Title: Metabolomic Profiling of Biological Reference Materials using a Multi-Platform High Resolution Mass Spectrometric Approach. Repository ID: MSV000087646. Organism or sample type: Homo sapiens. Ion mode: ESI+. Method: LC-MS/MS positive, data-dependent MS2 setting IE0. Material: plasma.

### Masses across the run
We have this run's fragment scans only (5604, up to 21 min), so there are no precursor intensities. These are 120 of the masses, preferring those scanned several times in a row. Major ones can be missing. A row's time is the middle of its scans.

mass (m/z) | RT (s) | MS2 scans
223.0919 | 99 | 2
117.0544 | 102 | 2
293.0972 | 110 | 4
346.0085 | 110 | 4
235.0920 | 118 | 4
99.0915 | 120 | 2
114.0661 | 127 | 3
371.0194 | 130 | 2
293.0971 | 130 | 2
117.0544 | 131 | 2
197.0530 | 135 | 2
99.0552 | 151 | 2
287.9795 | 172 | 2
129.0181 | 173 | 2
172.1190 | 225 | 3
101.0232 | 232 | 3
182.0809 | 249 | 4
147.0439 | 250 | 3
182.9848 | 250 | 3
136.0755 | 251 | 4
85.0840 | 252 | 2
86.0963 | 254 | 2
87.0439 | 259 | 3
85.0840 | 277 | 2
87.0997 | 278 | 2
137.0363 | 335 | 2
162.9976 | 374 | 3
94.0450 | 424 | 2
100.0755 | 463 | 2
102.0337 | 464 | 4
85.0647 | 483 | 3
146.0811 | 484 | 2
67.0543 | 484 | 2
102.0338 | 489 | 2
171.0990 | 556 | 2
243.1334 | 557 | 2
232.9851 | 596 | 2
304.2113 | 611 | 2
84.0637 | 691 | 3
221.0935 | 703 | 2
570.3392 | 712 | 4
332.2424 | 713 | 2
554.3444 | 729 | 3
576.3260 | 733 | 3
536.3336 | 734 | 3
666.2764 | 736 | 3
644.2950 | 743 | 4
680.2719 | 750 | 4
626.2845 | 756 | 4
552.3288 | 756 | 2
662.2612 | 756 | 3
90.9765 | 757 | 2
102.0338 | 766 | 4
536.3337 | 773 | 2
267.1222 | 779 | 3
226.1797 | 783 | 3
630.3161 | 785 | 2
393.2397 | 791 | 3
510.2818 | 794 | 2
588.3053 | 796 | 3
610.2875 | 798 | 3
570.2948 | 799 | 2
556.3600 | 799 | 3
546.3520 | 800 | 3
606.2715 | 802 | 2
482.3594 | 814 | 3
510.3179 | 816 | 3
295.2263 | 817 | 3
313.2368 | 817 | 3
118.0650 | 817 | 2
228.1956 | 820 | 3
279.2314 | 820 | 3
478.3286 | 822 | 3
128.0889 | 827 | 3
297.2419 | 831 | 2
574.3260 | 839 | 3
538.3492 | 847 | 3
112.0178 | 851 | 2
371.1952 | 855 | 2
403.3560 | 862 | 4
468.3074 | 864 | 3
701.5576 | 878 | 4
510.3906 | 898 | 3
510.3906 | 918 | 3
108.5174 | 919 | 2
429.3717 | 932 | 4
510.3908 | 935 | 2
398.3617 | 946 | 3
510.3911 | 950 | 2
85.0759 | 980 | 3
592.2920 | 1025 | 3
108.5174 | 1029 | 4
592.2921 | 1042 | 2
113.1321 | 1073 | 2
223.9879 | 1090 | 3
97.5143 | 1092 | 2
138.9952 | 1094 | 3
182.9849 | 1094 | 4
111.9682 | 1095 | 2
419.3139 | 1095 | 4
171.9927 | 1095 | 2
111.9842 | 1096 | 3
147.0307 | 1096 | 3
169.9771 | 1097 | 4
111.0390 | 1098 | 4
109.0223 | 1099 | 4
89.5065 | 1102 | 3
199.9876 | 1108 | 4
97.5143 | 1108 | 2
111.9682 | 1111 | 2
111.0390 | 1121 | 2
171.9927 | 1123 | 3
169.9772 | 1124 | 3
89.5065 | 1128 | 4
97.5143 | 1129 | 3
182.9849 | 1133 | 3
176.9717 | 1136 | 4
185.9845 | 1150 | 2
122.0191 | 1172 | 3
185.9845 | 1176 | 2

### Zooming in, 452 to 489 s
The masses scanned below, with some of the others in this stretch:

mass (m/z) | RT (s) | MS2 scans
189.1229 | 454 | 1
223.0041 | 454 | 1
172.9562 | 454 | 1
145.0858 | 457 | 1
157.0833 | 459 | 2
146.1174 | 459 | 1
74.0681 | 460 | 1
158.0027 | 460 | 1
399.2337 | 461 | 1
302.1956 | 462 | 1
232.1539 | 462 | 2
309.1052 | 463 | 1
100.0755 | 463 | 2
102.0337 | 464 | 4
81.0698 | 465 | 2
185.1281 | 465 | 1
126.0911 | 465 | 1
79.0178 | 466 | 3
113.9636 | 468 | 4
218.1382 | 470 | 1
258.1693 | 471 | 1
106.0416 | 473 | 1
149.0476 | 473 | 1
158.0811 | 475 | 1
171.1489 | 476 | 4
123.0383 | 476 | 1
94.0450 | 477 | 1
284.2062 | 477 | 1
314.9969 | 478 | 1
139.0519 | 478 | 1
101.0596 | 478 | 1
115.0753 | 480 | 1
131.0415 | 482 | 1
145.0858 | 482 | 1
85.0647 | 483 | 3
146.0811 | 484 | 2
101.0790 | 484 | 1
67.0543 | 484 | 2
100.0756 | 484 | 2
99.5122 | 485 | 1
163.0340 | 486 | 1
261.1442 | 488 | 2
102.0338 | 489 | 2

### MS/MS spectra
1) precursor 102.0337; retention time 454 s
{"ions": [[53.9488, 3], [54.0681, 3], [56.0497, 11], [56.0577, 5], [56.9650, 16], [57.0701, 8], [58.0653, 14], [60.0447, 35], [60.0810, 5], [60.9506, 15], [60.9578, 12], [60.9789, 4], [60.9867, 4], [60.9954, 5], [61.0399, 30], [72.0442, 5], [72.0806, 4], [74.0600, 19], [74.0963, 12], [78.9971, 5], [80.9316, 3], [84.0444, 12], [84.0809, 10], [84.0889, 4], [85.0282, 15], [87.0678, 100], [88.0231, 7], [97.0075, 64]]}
No formula scored well. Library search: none.

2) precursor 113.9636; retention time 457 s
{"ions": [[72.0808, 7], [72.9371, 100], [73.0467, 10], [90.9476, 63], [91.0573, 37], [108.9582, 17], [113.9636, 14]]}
Likely iron adduct ion: FeC2H4NO+.

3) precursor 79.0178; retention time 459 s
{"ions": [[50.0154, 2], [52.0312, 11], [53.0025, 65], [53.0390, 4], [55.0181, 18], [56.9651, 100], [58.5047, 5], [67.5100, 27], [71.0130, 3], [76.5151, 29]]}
The ion is C5H3O+. Possibly formed in the source.

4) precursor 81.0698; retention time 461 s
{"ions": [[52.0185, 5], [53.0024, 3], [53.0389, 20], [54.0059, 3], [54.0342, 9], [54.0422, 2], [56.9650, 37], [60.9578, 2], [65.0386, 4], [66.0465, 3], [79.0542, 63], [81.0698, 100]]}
Tentative composition C6H9+. This spectrum alone may not be enough to confirm it.

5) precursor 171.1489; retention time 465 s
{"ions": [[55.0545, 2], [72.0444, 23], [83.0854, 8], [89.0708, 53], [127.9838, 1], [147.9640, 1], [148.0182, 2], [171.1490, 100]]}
Likely formula C9H18N2O ([M+H]+, ion C9H19N2O+).
Possible structures for C9H18N2O [M+H]+ (probability):
  3-Cyclohexyl-1,1-dimethylurea, CN(C)C(=O)NC1CCCCC1: 0.28
  none of these: 0.72
Peak assignments:
  171.1490 precursor
  89.0708 C3H9N2O+ (C6H10 lost)
  83.0854 C6H11+ (C3H8N2O lost)
  72.0444 C3H6NO+ (C6H13N lost)
  55.0545 C4H7+

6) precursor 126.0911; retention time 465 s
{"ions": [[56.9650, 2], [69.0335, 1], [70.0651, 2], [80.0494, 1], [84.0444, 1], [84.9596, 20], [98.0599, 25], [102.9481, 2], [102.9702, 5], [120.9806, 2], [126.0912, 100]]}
The ion is C7H12NO+. Possibly formed in the source.

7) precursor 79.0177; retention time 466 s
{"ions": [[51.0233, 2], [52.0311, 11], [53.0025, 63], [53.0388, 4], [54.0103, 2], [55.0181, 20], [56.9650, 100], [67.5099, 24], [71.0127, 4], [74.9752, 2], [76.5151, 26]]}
The ion is C5H3O+. Possibly formed in the source.

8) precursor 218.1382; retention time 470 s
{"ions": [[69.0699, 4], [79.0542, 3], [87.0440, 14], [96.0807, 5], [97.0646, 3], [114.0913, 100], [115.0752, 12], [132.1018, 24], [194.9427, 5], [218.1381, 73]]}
The ion is C10H20NO4+. Class: Fatty Acyls.
Peak assignments:
  218.1381 precursor
  132.1018 C6H14NO2+ (C4H6O2 lost)
  115.0752 C6H11O2+
  114.0913 C6H12NO+
  96.0807 C6H10N+
  87.0440 C4H7O2+
  69.0699 C5H9+

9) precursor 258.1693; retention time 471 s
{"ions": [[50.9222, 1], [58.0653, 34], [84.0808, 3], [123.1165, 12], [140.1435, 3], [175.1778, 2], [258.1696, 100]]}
Likely formula C13H23NO4 ([M+H]+, ion C13H24NO4+).
Possible structures for C13H23NO4 [M+H]+ (probability):
  4-oxo-4-(2,2,6,6-tetramethylpiperidin-4-yl)oxybutanoic acid, CC1(C)CC(OC(=O)CCC(=O)O)CC(C)(C)N1: 0.39
  COC(=O)CC(=O)OC1CC(C)(C)NC(C)(C)C1: 0.07
  none of these: 0.54
Peak assignments:
  258.1696 precursor
  140.1435 C9H18N+
  123.1165 C9H15+
  84.0808 C5H10N+
  58.0653 C3H8N+

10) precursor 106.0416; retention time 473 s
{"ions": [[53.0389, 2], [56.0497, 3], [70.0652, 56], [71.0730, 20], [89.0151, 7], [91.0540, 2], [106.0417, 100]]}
Likely formula C4H8ClN ([M+H]+, ion C4H9ClN+).
Possible structures for C4H8ClN [M+H]+ (probability):
  1-chlorobutan-2-imine, CCC(=N)CCl: 0.20
  3-chlorobut-2-en-2-amine, CC(N)=C(C)Cl: 0.20
  3-chloro-2-methylprop-1-en-1-amine, CC(=CN)CCl: 0.07
  1-chloro-2-methylprop-1-en-1-amine, CC(C)=C(N)Cl: 0.05
  none of these: 0.48
Peak assignments:
  106.0417 precursor
  89.0151 C4H6Cl+ (NH3 lost)
  70.0652 C4H8N+ (HCl lost)
  56.0497 C3H6N+ (CH3Cl lost)

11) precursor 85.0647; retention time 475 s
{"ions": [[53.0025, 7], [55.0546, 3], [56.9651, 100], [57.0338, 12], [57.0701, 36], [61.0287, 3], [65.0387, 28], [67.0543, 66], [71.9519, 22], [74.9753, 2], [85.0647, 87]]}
Likely formula C5H8O ([M+H]+, ion C5H9O+).

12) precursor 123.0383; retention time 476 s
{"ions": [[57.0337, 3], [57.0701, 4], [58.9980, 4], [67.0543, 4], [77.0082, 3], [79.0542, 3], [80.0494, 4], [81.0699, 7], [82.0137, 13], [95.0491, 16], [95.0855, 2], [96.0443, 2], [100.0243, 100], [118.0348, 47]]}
No formula scored well. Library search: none.

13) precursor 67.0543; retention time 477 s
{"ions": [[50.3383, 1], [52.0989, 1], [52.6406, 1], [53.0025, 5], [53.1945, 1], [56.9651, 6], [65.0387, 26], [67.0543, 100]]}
Comes out with scan 11, and together they fit one molecule, C5H8O, as [M+H]+ there and [M+H-H2O]+ here. That would make the ion C5H7+.

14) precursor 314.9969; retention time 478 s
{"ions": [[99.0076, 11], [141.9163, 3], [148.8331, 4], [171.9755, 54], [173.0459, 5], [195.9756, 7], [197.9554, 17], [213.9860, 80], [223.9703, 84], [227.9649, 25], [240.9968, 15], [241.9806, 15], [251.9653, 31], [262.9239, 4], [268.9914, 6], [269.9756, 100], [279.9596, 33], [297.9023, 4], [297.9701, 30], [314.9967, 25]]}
Likely formula C11H11BrN2O4 ([M+H]+, ion C11H12BrN2O4+).
Possible structures for C11H11BrN2O4 [M+H]+ (probability):
  NC(CC(=O)c1ccc(Br)cc1NC=O)C(=O)O (in silico): 0.12
  NC(CC(=O)c1cc(Br)ccc1NC=O)C(=O)O (in silico): 0.03
  none of these: 0.85
Peak assignments:
  314.9967 precursor
  297.9701 C11H9BrNO4+ (NH3 lost)
  279.9596 C11H7BrNO3+ (H2O + NH3 lost)
  269.9756 C10H9BrNO3+ (CH3NO lost)
  268.9914 C10H10BrN2O2+ (CH2O2 lost)
  251.9653 C10H7BrNO2+ (CH5NO2 lost)
  241.9806 C9H9BrNO2+ (C2H3NO2 lost)
  240.9968 C9H10BrN2O+ (C2H2O3 lost)
  227.9649 C8H7BrNO2+ (C3H5NO2 lost)
  223.9703 C9H7BrNO+ (C2H5NO3 lost)
  213.9860 C8H9BrNO+
  197.9554 C7H5BrNO+
  195.9756 C8H7BrN+
  171.9755 C6H7BrN+
  99.0076 C4H3O3+

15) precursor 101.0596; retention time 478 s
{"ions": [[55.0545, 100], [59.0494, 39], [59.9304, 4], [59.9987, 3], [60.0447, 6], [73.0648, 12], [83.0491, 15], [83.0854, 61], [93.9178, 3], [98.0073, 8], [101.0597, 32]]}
Likely formula C5H8O2 ([M+H]+, ion C5H9O2+).
Possible structures for C5H8O2 [M+H]+ (probability):
  Methyl methacrylate, C=C(C)C(=O)OC: 0.25
  Tiglic acid, CC=C(C)C(=O)O: 0.05
  none of these: 0.70
Peak assignments:
  101.0597 precursor
  83.0491 C5H7O+ (H2O lost)
  73.0648 C4H9O+ (CO lost)
  59.0494 C3H7O+ (C2H2O lost)
  55.0545 C4H7+ (CH2O2 lost)

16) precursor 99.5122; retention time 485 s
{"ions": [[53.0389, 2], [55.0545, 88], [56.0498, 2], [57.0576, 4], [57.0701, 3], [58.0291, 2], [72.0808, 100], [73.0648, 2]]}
No formula scored well. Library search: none.

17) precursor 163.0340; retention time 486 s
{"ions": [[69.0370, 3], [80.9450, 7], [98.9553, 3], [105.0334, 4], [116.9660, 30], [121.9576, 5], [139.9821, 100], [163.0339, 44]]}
Likely inorganic or metal-containing ion.

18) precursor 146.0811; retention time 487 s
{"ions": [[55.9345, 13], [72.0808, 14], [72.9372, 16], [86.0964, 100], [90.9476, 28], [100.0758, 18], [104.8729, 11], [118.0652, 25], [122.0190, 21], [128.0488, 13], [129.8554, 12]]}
The ion is C6H12NO3+. This scan alone may not settle the call.

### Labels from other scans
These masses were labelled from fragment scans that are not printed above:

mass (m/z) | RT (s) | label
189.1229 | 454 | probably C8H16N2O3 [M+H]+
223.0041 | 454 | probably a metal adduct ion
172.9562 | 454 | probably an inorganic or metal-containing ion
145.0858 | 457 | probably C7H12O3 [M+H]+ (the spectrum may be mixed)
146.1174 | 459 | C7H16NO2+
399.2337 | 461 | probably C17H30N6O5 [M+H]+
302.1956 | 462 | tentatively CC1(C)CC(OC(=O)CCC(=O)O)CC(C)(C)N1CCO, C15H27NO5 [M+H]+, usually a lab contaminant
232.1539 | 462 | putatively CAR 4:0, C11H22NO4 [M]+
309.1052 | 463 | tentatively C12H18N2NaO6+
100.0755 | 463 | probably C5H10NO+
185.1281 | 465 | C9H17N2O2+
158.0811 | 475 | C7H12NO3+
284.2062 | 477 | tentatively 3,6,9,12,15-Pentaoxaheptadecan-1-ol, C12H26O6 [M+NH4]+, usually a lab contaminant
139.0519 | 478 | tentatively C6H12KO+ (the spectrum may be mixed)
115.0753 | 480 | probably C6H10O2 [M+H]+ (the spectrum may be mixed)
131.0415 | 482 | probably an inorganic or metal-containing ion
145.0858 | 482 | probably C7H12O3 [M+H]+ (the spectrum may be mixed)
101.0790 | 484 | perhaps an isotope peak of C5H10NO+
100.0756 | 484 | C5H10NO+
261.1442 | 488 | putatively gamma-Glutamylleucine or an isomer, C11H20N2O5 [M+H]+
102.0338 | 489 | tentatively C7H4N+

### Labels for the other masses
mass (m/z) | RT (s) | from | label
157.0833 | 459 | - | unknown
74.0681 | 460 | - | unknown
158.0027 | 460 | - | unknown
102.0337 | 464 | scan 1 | unknown
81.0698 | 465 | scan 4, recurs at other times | tentatively C6H9+ (perhaps background, or a peak's tail)
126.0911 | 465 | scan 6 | probably C7H12NO+
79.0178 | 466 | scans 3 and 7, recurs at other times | probably C5H3O+ (perhaps background, or a peak's tail)
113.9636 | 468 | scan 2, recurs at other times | probably an iron adduct ion (perhaps background, or a peak's tail)
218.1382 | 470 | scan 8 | C10H20NO4+
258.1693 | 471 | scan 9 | probably C13H23NO4 [M+H]+
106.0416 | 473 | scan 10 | probably C4H8ClN [M+H]+
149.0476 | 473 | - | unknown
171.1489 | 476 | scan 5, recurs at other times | probably C9H18N2O [M+H]+ (perhaps background, or a peak's tail)
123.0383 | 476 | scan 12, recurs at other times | unknown (perhaps background, or a peak's tail)
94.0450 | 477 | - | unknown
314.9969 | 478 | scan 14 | probably C11H11BrN2O4 [M+H]+
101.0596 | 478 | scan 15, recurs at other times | probably C5H8O2 [M+H]+ (perhaps background, or a peak's tail)
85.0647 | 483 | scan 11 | probably C5H8O [M+H]+
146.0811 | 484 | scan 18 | probably C6H12NO3+
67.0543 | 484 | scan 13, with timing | probably [M+H-H2O]+ of the molecule that gives 85.0647 (C5H8O)
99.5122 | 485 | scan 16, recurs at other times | unknown (perhaps background, or a peak's tail)
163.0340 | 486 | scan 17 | probably an inorganic or metal-containing ion

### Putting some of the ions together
- At 483 s, 2 masses probably come from one molecule, C5H8O: 85.0647 [M+H]+ and 67.0543 [M+H-H2O]+.